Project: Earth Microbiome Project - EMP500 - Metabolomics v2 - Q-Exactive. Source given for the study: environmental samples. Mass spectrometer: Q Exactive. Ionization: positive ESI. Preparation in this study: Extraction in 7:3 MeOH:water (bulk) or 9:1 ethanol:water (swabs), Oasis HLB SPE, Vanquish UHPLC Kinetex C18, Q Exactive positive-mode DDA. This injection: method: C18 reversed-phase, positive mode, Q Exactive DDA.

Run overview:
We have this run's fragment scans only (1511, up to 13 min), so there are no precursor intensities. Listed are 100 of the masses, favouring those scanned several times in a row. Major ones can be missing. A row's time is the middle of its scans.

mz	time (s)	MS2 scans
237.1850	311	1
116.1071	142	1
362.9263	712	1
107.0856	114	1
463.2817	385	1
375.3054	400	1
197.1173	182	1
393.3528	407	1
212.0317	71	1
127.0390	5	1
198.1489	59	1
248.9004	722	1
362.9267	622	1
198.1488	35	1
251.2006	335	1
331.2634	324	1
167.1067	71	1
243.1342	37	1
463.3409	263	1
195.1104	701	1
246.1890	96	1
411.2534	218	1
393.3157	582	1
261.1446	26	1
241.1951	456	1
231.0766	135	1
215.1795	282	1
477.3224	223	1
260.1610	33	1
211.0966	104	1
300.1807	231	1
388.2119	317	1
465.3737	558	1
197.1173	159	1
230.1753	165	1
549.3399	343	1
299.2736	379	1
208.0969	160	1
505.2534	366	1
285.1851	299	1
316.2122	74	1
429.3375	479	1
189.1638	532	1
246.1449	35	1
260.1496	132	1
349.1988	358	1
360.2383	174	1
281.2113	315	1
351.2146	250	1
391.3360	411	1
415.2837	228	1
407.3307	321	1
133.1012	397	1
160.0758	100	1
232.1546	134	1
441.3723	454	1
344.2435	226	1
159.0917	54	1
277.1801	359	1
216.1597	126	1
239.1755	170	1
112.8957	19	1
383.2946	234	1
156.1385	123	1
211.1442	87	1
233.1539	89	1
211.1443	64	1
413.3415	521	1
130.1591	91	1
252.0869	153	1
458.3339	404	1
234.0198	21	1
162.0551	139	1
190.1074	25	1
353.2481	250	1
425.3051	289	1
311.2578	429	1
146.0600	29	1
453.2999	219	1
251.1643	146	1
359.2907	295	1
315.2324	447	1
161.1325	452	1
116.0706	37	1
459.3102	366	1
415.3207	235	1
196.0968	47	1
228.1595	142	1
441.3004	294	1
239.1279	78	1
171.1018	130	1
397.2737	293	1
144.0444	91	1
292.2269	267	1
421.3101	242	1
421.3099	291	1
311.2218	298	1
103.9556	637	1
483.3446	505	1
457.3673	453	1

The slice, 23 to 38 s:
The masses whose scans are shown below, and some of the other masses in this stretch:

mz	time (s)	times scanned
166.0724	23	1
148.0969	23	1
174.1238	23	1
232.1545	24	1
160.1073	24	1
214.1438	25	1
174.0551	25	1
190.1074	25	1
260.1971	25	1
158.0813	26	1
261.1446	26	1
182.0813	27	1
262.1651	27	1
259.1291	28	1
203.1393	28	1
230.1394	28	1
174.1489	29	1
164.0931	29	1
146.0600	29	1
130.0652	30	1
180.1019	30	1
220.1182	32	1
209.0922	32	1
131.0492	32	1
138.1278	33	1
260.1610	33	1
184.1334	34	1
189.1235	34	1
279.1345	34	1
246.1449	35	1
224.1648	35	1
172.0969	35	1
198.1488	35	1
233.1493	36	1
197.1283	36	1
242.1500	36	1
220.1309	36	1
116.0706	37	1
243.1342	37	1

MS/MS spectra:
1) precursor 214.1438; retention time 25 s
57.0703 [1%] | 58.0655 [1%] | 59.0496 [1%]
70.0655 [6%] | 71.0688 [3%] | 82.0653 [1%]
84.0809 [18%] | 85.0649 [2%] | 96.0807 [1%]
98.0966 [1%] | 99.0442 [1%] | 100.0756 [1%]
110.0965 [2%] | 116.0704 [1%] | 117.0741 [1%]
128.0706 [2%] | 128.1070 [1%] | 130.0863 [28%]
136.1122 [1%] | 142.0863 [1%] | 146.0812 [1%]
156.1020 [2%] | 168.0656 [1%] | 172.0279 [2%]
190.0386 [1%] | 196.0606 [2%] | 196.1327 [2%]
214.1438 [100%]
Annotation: Composition C11H20NO3+; not identified further.
Assigned peaks: m/z 70.0655 C4H8N+ (loss of C7H12O3) | m/z 84.0809 C5H10N+ (loss of C6H10O3) | m/z 85.0649 C5H9O+ (loss of C6H11NO2) | m/z 98.0966 C6H12N+ (loss of C5H8O3) | m/z 110.0965 C7H12N+ (loss of C4H8O3) | m/z 128.0706 C6H10NO2+ (loss of C5H10O) | m/z 128.1070 C7H14NO+ (loss of C4H6O2) | m/z 130.0863 C6H12NO2+ (loss of C5H8O) | m/z 142.0863 C7H12NO2+ (loss of C4H8O) | m/z 156.1020 C8H14NO2+ (loss of C3H6O) | m/z 196.1327 C11H18NO2+ (loss of H2O) | m/z 214.1438 precursor

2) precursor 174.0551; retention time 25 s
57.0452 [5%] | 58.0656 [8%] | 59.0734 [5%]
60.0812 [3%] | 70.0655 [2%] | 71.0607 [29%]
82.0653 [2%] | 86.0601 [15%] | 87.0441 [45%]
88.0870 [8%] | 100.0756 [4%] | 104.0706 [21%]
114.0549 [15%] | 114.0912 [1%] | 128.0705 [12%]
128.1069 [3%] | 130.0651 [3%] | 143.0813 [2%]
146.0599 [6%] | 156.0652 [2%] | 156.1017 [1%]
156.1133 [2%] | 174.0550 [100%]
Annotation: C10H8NO2+; most likely C10H7NO2 as [M+H]+. No structure assigned.

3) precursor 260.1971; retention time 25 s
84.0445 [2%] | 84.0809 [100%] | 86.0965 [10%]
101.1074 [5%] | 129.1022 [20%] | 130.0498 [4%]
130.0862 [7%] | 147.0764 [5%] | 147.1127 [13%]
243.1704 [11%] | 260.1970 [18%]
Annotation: [M+H]+ of C12H25N3O3; a weak lead is H-Lys-Leu-OH, CC(C)CC(NC(=O)C(N)CCCCN)C(=O)O or something close to it.
Assigned peaks: m/z 84.0809 C5H10N+ (loss of C7H16N2O3) | m/z 86.0965 C5H12N+ (loss of C7H14N2O3) | m/z 101.1074 C5H13N2+ (loss of C7H13NO3) | m/z 129.1022 C6H13N2O+ (loss of C6H13NO2) | m/z 130.0498 C5H8NO3+ (loss of C7H18N2) | m/z 130.0862 C6H12NO2+ (loss of C6H14N2O) | m/z 147.0764 C5H11N2O3+ (loss of C7H15N) | m/z 243.1704 C12H23N2O3+ (loss of NH3) | m/z 260.1970 precursor

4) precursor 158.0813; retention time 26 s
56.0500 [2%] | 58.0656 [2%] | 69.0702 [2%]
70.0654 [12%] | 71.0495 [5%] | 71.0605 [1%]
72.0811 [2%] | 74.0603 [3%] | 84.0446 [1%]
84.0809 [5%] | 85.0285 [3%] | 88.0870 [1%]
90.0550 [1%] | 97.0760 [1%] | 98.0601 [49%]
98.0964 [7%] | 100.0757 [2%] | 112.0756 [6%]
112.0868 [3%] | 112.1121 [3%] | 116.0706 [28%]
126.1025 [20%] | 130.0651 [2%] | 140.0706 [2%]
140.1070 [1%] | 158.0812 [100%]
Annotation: C7H12NO3+; most likely C7H11NO3 as [M+H]+. No structure assigned.
Assigned peaks: m/z 69.0702 C5H9+ (loss of C2H3NO3) | m/z 70.0654 C4H8N+ (loss of C3H4O3) | m/z 71.0495 C4H7O+ (loss of C3H5NO2) | m/z 74.0603 C3H8NO+ (loss of C4H4O2) | m/z 84.0809 C5H10N+ (loss of C2H2O3) | m/z 85.0285 C4H5O2+ (loss of C3H7NO) | m/z 98.0601 C5H8NO+ (loss of C2H4O2) | m/z 100.0757 C5H10NO+ (loss of C2H2O2) | m/z 112.0756 C6H10NO+ (loss of CH2O2) | m/z 116.0706 C5H10NO2+ (loss of C2H2O) | m/z 140.0706 C7H10NO2+ (loss of H2O) | m/z 158.0812 precursor
Structure candidates for C7H11NO3 [M+H]+, most likely first: 0.17 N-acetylproline, CC(=O)N1CCCC1C(=O)O | 0.83 not listed

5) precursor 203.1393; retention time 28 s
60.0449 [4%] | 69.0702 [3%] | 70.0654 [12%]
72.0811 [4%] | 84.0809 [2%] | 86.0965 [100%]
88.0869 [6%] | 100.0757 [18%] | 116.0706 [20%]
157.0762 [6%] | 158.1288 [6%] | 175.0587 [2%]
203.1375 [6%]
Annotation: C9H19N2O3+; most likely C9H18N2O3 as [M+H]+. No structure assigned.
Assigned peaks: m/z 70.0654 C4H8N+ (loss of C5H11NO3) | m/z 72.0811 C4H10N+ (loss of C5H9NO3) | m/z 86.0965 C5H12N+ (loss of C4H7NO3) | m/z 100.0757 C5H10NO+ (loss of C4H9NO2) | m/z 116.0706 C5H10NO2+ (loss of C4H9NO) | m/z 203.1375 precursor

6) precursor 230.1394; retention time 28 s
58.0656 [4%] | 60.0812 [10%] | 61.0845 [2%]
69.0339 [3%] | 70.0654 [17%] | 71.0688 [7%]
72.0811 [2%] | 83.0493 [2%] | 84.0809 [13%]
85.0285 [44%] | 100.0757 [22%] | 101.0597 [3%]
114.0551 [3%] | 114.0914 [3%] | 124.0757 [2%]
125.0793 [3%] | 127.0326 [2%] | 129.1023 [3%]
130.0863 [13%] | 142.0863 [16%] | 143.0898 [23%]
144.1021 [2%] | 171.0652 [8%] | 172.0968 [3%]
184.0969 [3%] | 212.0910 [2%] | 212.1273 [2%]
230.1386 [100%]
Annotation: acylcarnitine; CAR 4:1; C11H19NO4; [M+H]+.
Assigned peaks: m/z 58.0656 C3H8N+ (loss of C8H12O4) | m/z 60.0812 C3H10N+ (loss of C8H10O4) | m/z 69.0339 C4H5O+ (loss of C7H15NO3) | m/z 70.0654 C4H8N+ (loss of C7H12O4) | m/z 72.0811 C4H10N+ (loss of C7H10O4) | m/z 83.0493 C5H7O+ (loss of C6H13NO3) | m/z 84.0809 C5H10N+ (loss of C6H10O4) | m/z 85.0285 C4H5O2+ (loss of C7H15NO2) | m/z 100.0757 C5H10NO+ (loss of C6H10O3) | m/z 101.0597 C5H9O2+ (loss of C6H11NO2) | m/z 114.0551 C5H8NO2+ (loss of C6H12O2) | m/z 114.0914 C6H12NO+ (loss of C5H8O3) | m/z 124.0757 C7H10NO+ (loss of C4H10O3) | m/z 130.0863 C6H12NO2+ (loss of C5H8O2) | m/z 142.0863 C7H12NO2+ (loss of C4H8O2) | m/z 144.1021 C7H14NO2+ (loss of C4H6O2) | m/z 171.0652 C8H11O4+ (loss of C3H9N) | m/z 172.0968 C8H14NO3+ (loss of C3H6O) | m/z 184.0969 C9H14NO3+ (loss of C2H6O) | m/z 212.1273 C11H18NO3+ (loss of H2O) | m/z 230.1386 precursor

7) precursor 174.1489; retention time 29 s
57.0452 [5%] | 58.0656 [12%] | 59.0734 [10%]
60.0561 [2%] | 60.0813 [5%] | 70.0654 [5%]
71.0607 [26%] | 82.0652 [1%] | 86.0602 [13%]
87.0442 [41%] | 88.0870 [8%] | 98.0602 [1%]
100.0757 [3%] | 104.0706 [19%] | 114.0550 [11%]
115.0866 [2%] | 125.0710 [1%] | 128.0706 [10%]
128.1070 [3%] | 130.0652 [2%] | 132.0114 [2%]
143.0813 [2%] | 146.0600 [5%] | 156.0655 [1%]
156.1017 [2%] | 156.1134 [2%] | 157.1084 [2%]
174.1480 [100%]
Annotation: C9H20NO2+; most likely C9H19NO2 as [M+H]+. No structure assigned.
Assigned peaks: m/z 58.0656 C3H8N+ (loss of C6H12O2) | m/z 60.0813 C3H10N+ (loss of C6H10O2) | m/z 70.0654 C4H8N+ (loss of C5H12O2) | m/z 86.0602 C4H8NO+ (loss of C5H12O) | m/z 87.0442 C4H7O2+ (loss of C5H13N) | m/z 100.0757 C5H10NO+ (loss of C4H10O) | m/z 104.0706 C4H10NO2+ (loss of C5H10) | m/z 128.1070 C7H14NO+ (loss of C2H6O) | m/z 174.1480 precursor
Structure candidates for C9H19NO2 [M+H]+, most likely first: 0.44 4-(pentan-2-ylamino)butanoic acid, CCCC(C)NCCCC(=O)O | 0.05 4-(pentylamino)butanoic acid, CCCCCNCCCC(=O)O | 0.51 not listed

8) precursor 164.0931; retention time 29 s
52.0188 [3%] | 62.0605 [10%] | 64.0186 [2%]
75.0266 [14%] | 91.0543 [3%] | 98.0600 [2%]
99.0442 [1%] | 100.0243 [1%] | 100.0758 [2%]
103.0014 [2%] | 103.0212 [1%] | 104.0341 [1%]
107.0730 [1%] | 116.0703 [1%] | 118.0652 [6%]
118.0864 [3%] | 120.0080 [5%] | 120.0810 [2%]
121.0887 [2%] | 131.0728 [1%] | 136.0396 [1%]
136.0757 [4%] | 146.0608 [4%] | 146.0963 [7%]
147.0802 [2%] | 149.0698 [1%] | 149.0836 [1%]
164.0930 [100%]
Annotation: Tentative composition C7H10N5+.

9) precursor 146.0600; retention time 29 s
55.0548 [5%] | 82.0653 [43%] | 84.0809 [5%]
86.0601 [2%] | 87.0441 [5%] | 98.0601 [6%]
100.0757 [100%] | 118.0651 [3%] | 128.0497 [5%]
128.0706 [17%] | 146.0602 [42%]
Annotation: Composition C9H8NO+; not identified further. Possibly formed in the source.

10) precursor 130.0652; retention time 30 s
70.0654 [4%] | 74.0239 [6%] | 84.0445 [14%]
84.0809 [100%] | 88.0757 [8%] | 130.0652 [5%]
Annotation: Tentative composition C9H8N+. A better scan would help confirm this. Much of the strong signal is not assigned to this ion.

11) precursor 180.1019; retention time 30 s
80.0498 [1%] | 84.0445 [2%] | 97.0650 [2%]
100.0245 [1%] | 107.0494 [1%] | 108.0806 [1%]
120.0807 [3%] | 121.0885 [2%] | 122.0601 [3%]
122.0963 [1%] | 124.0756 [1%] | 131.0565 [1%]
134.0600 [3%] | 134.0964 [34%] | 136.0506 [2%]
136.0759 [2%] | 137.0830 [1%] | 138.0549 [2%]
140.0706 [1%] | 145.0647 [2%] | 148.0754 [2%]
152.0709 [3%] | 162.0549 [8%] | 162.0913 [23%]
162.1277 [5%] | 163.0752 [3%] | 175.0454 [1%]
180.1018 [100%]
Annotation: C10H14NO2+; most likely C10H13NO2 as [M+H]+. No structure assigned.
Assigned peaks: m/z 84.0445 C4H6NO+ (loss of C6H8O) | m/z 97.0650 C6H9O+ (loss of C4H5NO) | m/z 120.0807 C8H10N+ (loss of C2H4O2) | m/z 122.0601 C7H8NO+ (loss of C3H6O) | m/z 134.0600 C8H8NO+ (loss of C2H6O) | m/z 134.0964 C9H12N+ (loss of CH2O2) | m/z 136.0759 C8H10NO+ (loss of C2H4O) | m/z 138.0549 C7H8NO2+ (loss of C3H6) | m/z 145.0647 C10H9O+ (loss of H2O + NH3) | m/z 148.0754 C9H10NO+ (loss of CH4O) | m/z 152.0709 C8H10NO2+ (loss of C2H4) | m/z 162.0913 C10H12NO+ (loss of H2O) | m/z 163.0752 C10H11O2+ (loss of NH3) | m/z 180.1018 precursor

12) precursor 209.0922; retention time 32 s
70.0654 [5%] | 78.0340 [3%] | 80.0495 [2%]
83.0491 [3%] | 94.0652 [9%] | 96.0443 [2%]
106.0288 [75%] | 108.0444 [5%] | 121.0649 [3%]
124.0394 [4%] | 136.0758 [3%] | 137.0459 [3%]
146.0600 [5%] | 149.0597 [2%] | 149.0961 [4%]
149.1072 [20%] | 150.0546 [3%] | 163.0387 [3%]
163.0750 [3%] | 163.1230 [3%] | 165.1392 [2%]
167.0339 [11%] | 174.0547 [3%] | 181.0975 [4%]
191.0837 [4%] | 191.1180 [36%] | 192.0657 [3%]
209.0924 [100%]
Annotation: [M+H]+ of C10H12N2O3, probably Picamilon, O=C(O)CCCNC(=O)c1cccnc1.
Assigned peaks: m/z 70.0654 C4H8N+ (loss of C6H5NO3) | m/z 94.0652 C6H8N+ (loss of C4H5NO3) | m/z 106.0288 C6H4NO+ (*C(=O)c1cccnc1) | m/z 108.0444 C6H6NO+ (*C(=O)c1cccnc1) | m/z 121.0649 C8H9O+ (loss of C2H4N2O2) | m/z 124.0394 C6H6NO2+ (loss of C4H7NO) | m/z 136.0758 C8H10NO+ (loss of C2H3NO2) | m/z 146.0600 C9H8NO+ (loss of CH5NO2) | m/z 150.0546 C8H8NO2+ (loss of C2H5NO) | m/z 163.0387 C9H7O3+ (loss of CH6N2) | m/z 181.0975 C9H13N2O2+ (loss of CO) | m/z 192.0657 C10H10NO3+ (loss of NH3) | m/z 209.0924 precursor
Structure candidates for C10H12N2O3 [M+H]+, most likely first: 0.79 Picamilon, O=C(O)CCCNC(=O)c1cccnc1 | 0.21 not listed

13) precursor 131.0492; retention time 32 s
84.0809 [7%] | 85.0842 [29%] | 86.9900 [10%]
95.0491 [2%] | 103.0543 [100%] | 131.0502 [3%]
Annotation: [M+H-H2O]+ of C9H8O2; best candidate, uncertain: Cinnamic acid, O=C(O)C=Cc1ccccc1. A better scan would help confirm this.
Assigned peaks: m/z 103.0543 C8H7+ (loss of CO) | m/z 131.0502 precursor
Structure candidates for C9H8O2 [M+H-H2O]+, most likely first: 0.60 Cinnamic acid, O=C(O)C=Cc1ccccc1 | 0.40 not listed

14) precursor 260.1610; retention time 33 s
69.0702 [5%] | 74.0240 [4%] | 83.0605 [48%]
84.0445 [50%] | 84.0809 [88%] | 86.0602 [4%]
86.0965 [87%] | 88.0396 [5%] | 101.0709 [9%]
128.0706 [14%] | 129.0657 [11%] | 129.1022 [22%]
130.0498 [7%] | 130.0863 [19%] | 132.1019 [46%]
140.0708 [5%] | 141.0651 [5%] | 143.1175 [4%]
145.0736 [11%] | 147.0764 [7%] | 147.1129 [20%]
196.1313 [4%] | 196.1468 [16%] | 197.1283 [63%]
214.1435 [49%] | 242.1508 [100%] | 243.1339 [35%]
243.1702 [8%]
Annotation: C11H22N3O4+; most likely C11H21N3O4 as [M+H]+. No structure assigned. Likely class: Carboxylic acids and derivatives.
Assigned peaks: m/z 69.0702 C5H9+ (loss of C6H13N3O4) | m/z 74.0240 C2H4NO2+ (loss of C9H18N2O2) | m/z 83.0605 C4H7N2+ (loss of C7H15NO4) | m/z 84.0445 C4H6NO+ (loss of C7H16N2O3) | m/z 84.0809 C5H10N+ (loss of C6H12N2O4) | m/z 86.0602 C4H8NO+ (loss of C7H14N2O3) | m/z 86.0965 C5H12N+ (loss of C6H10N2O4) | m/z 88.0396 C3H6NO2+ (loss of C8H16N2O2) | m/z 101.0709 C4H9N2O+ (loss of C7H13NO3) | m/z 128.0706 C6H10NO2+ (loss of C5H12N2O2) | m/z 129.0657 C5H9N2O2+ (loss of C6H13NO2) | m/z 129.1022 C6H13N2O+ (loss of C5H9NO3) | m/z 130.0498 C5H8NO3+ (loss of C6H14N2O) | m/z 130.0863 C6H12NO2+ (loss of C5H10N2O2) | m/z 132.1019 C6H14NO2+ (loss of C5H8N2O2) | m/z 140.0708 C7H10NO2+ (loss of C4H12N2O2) | m/z 141.0651 C6H9N2O2+ (loss of C5H13NO2) | m/z 143.1175 C7H15N2O+ (loss of C4H7NO3) | m/z 147.0764 C5H11N2O3+ (loss of C6H11NO) | m/z 197.1283 C10H17N2O2+ (loss of CH5NO2) | m/z 242.1508 C11H20N3O3+ (loss of H2O) | m/z 243.1339 C11H19N2O4+ (loss of NH3)

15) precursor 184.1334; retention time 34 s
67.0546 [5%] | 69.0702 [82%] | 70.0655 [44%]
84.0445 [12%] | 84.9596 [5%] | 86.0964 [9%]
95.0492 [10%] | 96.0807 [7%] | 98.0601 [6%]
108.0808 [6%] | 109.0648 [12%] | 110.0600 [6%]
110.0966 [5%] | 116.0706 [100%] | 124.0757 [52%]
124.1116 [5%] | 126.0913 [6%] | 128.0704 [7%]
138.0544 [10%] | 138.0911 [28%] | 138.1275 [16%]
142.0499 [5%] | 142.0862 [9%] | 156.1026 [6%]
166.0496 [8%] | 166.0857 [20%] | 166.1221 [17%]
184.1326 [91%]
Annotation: Composition C10H18NO2+; not identified further.
Assigned peaks: m/z 67.0546 C5H7+ (loss of C5H11NO2) | m/z 69.0702 C5H9+ (loss of C5H9NO2) | m/z 70.0655 C4H8N+ (loss of C6H10O2) | m/z 84.0445 C4H6NO+ (loss of C6H12O) | m/z 86.0964 C5H12N+ (loss of C5H6O2) | m/z 95.0492 C6H7O+ (loss of C4H11NO) | m/z 96.0807 C6H10N+ (loss of C4H8O2) | m/z 98.0601 C5H8NO+ (loss of C5H10O) | m/z 108.0808 C7H10N+ (loss of C3H8O2) | m/z 109.0648 C7H9O+ (loss of C3H9NO) | m/z 110.0600 C6H8NO+ (loss of C4H10O) | m/z 110.0966 C7H12N+ (loss of C3H6O2) | m/z 116.0706 C5H10NO2+ (loss of C5H8) | m/z 124.0757 C7H10NO+ (loss of C3H8O) | m/z 124.1116 C8H14N+ (loss of C2H4O2) | m/z 126.0913 C7H12NO+ (loss of C3H6O) | m/z 128.0704 C6H10NO2+ (loss of C4H8) | m/z 138.0911 C8H12NO+ (loss of C2H6O) | m/z 138.1275 C9H16N+ (loss of CH2O2) | m/z 142.0862 C7H12NO2+ (loss of C3H6) | m/z 156.1026 C8H14NO2+ (loss of C2H4) | m/z 166.1221 C10H16NO+ (loss of H2O) | m/z 184.1326 precursor

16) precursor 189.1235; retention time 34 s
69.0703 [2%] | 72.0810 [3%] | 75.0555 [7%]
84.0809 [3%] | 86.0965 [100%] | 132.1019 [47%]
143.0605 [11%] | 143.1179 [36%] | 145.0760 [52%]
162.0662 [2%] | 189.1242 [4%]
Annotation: C8H17N2O3+; most likely C8H16N2O3 as [M+H]+. No structure assigned. Likely class: Carboxylic acids and derivatives.
Assigned peaks: m/z 75.0555 C2H7N2O+ (loss of C6H10O2) | m/z 86.0965 C5H12N+ (loss of C3H5NO3) | m/z 132.1019 C6H14NO2+ (loss of C2H3NO) | m/z 143.1179 C7H15N2O+ (loss of CH2O2) | m/z 189.1242 precursor
Structure candidates for C8H16N2O3 [M+H]+, most likely first: 0.15 Gly-Ile, CCC(C)C(NC(=O)CN)C(=O)O | 0.12 Gly-Leu, CC(C)CC(NC(=O)CN)C(=O)O | 0.73 not listed

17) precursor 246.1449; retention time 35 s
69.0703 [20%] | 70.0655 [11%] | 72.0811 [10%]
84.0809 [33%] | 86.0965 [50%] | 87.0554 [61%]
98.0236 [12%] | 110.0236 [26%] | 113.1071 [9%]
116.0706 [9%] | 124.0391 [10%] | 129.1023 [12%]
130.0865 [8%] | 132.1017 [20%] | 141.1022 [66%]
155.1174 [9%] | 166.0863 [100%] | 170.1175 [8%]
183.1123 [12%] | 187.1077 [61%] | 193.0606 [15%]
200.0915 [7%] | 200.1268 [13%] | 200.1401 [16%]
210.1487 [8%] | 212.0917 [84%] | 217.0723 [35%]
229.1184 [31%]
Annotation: C10H20N3O4+; most likely C10H19N3O4 as [M+H]+. No structure assigned. Likely class: Carboxylic acids and derivatives.
Assigned peaks: m/z 69.0703 C5H9+ (loss of C5H11N3O4) | m/z 70.0655 C4H8N+ (loss of C6H12N2O4) | m/z 72.0811 C4H10N+ (loss of C6H10N2O4) | m/z 84.0809 C5H10N+ (loss of C5H10N2O4) | m/z 86.0965 C5H12N+ (loss of C5H8N2O4) | m/z 87.0554 C3H7N2O+ (loss of C7H13NO3) | m/z 98.0236 C4H4NO2+ (loss of C6H16N2O2) | m/z 110.0236 C5H4NO2+ | m/z 113.1071 C6H13N2+ (loss of C4H7NO4) | m/z 116.0706 C5H10NO2+ (loss of C5H10N2O2) | m/z 124.0391 C6H6NO2+ | m/z 129.1023 C6H13N2O+ (loss of C4H7NO3) | m/z 130.0865 C6H12NO2+ (loss of C4H8N2O2) | m/z 132.1017 C6H14NO2+ (loss of C4H6N2O2) | m/z 141.1022 C7H13N2O+ (loss of C3H7NO3) | m/z 155.1174 C8H15N2O+ (loss of C2H5NO3) | m/z 166.0863 C9H12NO2+ | m/z 170.1175 C9H16NO2+ (loss of CH4N2O2) | m/z 183.1123 C9H15N2O2+ (loss of CH5NO2) | m/z 187.1077 C8H15N2O3+ (loss of C2H5NO) | m/z 200.0915 C9H14NO4+ (loss of CH6N2) | m/z 200.1401 C9H18N3O2+ (loss of CH2O2) | m/z 229.1184 C10H17N2O4+ (loss of NH3)
Structure candidates for C10H19N3O4 [M+H]+, most likely first: 0.18 Asparaginyl-Isoleucine, CCC(C)C(NC(=O)C(N)CC(N)=O)C(=O)O | 0.04 Asn-Leu, CC(C)CC(NC(=O)C(N)CC(N)=O)C(=O)O | 0.78 not listed

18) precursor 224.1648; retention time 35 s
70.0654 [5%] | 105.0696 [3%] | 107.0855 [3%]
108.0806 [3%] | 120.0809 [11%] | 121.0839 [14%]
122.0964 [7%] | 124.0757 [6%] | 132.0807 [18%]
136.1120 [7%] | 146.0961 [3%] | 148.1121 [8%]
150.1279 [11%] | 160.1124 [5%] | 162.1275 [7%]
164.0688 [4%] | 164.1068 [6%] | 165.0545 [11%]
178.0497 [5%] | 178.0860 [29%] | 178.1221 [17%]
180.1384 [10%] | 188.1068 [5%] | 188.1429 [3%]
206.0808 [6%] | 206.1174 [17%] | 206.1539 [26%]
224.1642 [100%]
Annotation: Tentative composition C13H22NO2+.
Assigned peaks: m/z 70.0654 C4H8N+ (loss of C9H14O2) | m/z 105.0696 C8H9+ (loss of C5H13NO2) | m/z 107.0855 C8H11+ (loss of C5H11NO2) | m/z 108.0806 C7H10N+ (loss of C6H12O2) | m/z 120.0809 C8H10N+ (loss of C5H12O2) | m/z 122.0964 C8H12N+ (loss of C5H10O2) | m/z 124.0757 C7H10NO+ (loss of C6H12O) | m/z 136.1120 C9H14N+ (loss of C4H8O2) | m/z 146.0961 C10H12N+ | m/z 148.1121 C10H14N+ (loss of C3H8O2) | m/z 150.1279 C10H16N+ (loss of C3H6O2) | m/z 160.1124 C11H14N+ | m/z 162.1275 C11H16N+ (loss of C2H6O2) | m/z 164.1068 C10H14NO+ (loss of C3H8O) | m/z 178.1221 C11H16NO+ (loss of C2H6O) | m/z 180.1384 C11H18NO+ (loss of C2H4O) | m/z 188.1429 C13H18N+ (loss of 2 H2O) | m/z 206.1539 C13H20NO+ (loss of H2O) | m/z 224.1642 precursor
Structure candidates for C13H21NO2 [M+H]+, most likely first: 0.11 1-[N-(2-hydroxypropyl)-4-methylanilino]propan-2-ol, Cc1ccc(N(CC(C)O)CC(C)O)cc1 | 0.89 not listed

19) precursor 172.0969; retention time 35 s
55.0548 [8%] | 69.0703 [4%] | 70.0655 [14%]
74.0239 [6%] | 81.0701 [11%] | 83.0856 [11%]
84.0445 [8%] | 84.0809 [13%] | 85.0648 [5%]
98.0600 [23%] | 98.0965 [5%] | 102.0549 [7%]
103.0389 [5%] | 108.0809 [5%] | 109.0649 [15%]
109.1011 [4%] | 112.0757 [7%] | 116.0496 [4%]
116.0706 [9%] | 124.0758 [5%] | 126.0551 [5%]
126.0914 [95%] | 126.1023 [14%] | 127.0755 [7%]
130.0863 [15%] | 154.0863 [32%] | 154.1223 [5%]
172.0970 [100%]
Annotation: C8H14NO3+; most likely C8H13NO3 as [M+H]+. No structure assigned.
Assigned peaks: m/z 55.0548 C4H7+ (loss of C4H7NO3) | m/z 69.0703 C5H9+ (loss of C3H5NO3) | m/z 70.0655 C4H8N+ (loss of C4H6O3) | m/z 74.0239 C2H4NO2+ (loss of C6H10O) | m/z 81.0701 C6H9+ (loss of C2H5NO3) | m/z 83.0856 C6H11+ (loss of C2H3NO3) | m/z 84.0445 C4H6NO+ (loss of C4H8O2) | m/z 84.0809 C5H10N+ (loss of C3H4O3) | m/z 85.0648 C5H9O+ (loss of C3H5NO2) | m/z 98.0600 C5H8NO+ (loss of C3H6O2) | m/z 98.0965 C6H12N+ (loss of C2H2O3) | m/z 102.0549 C4H8NO2+ (loss of C4H6O) | m/z 103.0389 C4H7O3+ (loss of C4H7N) | m/z 108.0809 C7H10N+ (loss of CH2O2 + H2O) | m/z 109.0649 C7H9O+ (loss of CH5NO2) | m/z 112.0757 C6H10NO+ (loss of C2H4O2) | m/z 116.0706 C5H10NO2+ (loss of C3H4O) | m/z 124.0758 C7H10NO+ (loss of CH4O2) | m/z 126.0551 C6H8NO2+ (loss of C2H6O) | m/z 126.0914 C7H12NO+ (loss of CH2O2) | m/z 127.0755 C7H11O2+ (loss of CH3NO) | m/z 130.0863 C6H12NO2+ (loss of C2H2O) | m/z 154.0863 C8H12NO2+ (loss of H2O) | m/z 172.0970 precursor
Structure candidates for C8H13NO3 [M+H]+, most likely first: 0.07 8-oxoazocane-2-carboxylic acid, O=C1CCCCCC(C(=O)O)N1 | 0.06 2-hexenoylglycine, CCCC=CC(=O)C(N)C(=O)O | 0.03 1-propanoylproline, CCC(=O)N1CCCC1C(=O)O | 0.84 not listed

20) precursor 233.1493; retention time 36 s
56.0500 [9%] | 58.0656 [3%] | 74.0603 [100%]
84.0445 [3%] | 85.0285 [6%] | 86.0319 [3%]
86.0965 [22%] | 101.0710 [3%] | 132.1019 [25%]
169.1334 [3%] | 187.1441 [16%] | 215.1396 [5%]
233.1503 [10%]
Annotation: C10H21N2O4+; most likely C10H20N2O4 as [M+H]+. No structure assigned. Likely class: Carboxylic acids and derivatives.
Assigned peaks: m/z 56.0500 C3H6N+ (loss of C7H15NO4) | m/z 74.0603 C3H8NO+ (loss of C7H13NO3) | m/z 85.0285 C4H5O2+ (loss of C6H16N2O2) | m/z 86.0965 C5H12N+ (loss of C5H9NO4) | m/z 132.1019 C6H14NO2+ (loss of C4H7NO2) | m/z 187.1441 C9H19N2O2+ (loss of CH2O2) | m/z 215.1396 C10H19N2O3+ (loss of H2O) | m/z 233.1503 precursor

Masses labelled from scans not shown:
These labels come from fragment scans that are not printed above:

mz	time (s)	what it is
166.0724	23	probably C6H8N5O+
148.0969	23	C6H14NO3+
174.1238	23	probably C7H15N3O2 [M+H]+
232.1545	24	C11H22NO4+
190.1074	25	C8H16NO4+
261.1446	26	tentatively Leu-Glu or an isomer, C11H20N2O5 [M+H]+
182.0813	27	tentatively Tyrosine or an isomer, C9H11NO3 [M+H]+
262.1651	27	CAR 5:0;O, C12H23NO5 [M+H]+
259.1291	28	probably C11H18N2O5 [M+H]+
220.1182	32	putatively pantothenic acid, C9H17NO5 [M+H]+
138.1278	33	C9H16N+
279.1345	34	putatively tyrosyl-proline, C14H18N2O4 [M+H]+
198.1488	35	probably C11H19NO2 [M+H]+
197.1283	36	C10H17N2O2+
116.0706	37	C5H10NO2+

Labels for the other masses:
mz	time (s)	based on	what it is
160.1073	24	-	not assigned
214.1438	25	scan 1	C11H20NO3+
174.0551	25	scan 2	probably C10H7NO2 [M+H]+
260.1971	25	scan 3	tentatively H-Lys-Leu-OH or an isomer, C12H25N3O3 [M+H]+
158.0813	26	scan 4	probably C7H11NO3 [M+H]+
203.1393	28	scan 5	probably C9H18N2O3 [M+H]+
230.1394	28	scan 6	CAR 4:1, C11H19NO4 [M+H]+
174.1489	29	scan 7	probably C9H19NO2 [M+H]+
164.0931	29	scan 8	tentatively C7H10N5+
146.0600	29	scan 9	probably C9H8NO+
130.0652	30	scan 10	tentatively C9H8N+ (the spectrum may be mixed)
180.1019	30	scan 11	probably C10H13NO2 [M+H]+
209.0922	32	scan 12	likely Picamilon, C10H12N2O3 [M+H]+
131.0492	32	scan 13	tentatively Cinnamic acid, C9H8O2 [M+H-H2O]+
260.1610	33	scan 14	probably C11H21N3O4 [M+H]+
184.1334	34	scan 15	C10H18NO2+
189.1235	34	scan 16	probably C8H16N2O3 [M+H]+
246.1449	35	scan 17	probably C10H19N3O4 [M+H]+
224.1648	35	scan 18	tentatively C13H22NO2+
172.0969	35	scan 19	probably C8H13NO3 [M+H]+
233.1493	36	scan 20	probably C10H20N2O4 [M+H]+
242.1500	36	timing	probably [M+H-H2O]+ of the molecule that gives 260.1610 (C11H21N3O4)
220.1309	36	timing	probably [M+Na]+ of the molecule that gives 198.1488 (C11H19NO2)
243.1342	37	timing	probably [M+H-NH3]+ of the molecule that gives 260.1610 (C11H21N3O4)

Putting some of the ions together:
- At 33 s, 3 masses probably come from one molecule, C11H21N3O4: 260.1610 [M+H]+, 242.1500 [M+H-H2O]+ and 243.1342 [M+H-NH3]+.
- At 35 s, 2 masses probably come from one molecule, C11H19NO2: 198.1488 [M+H]+ and 220.1309 [M+Na]+.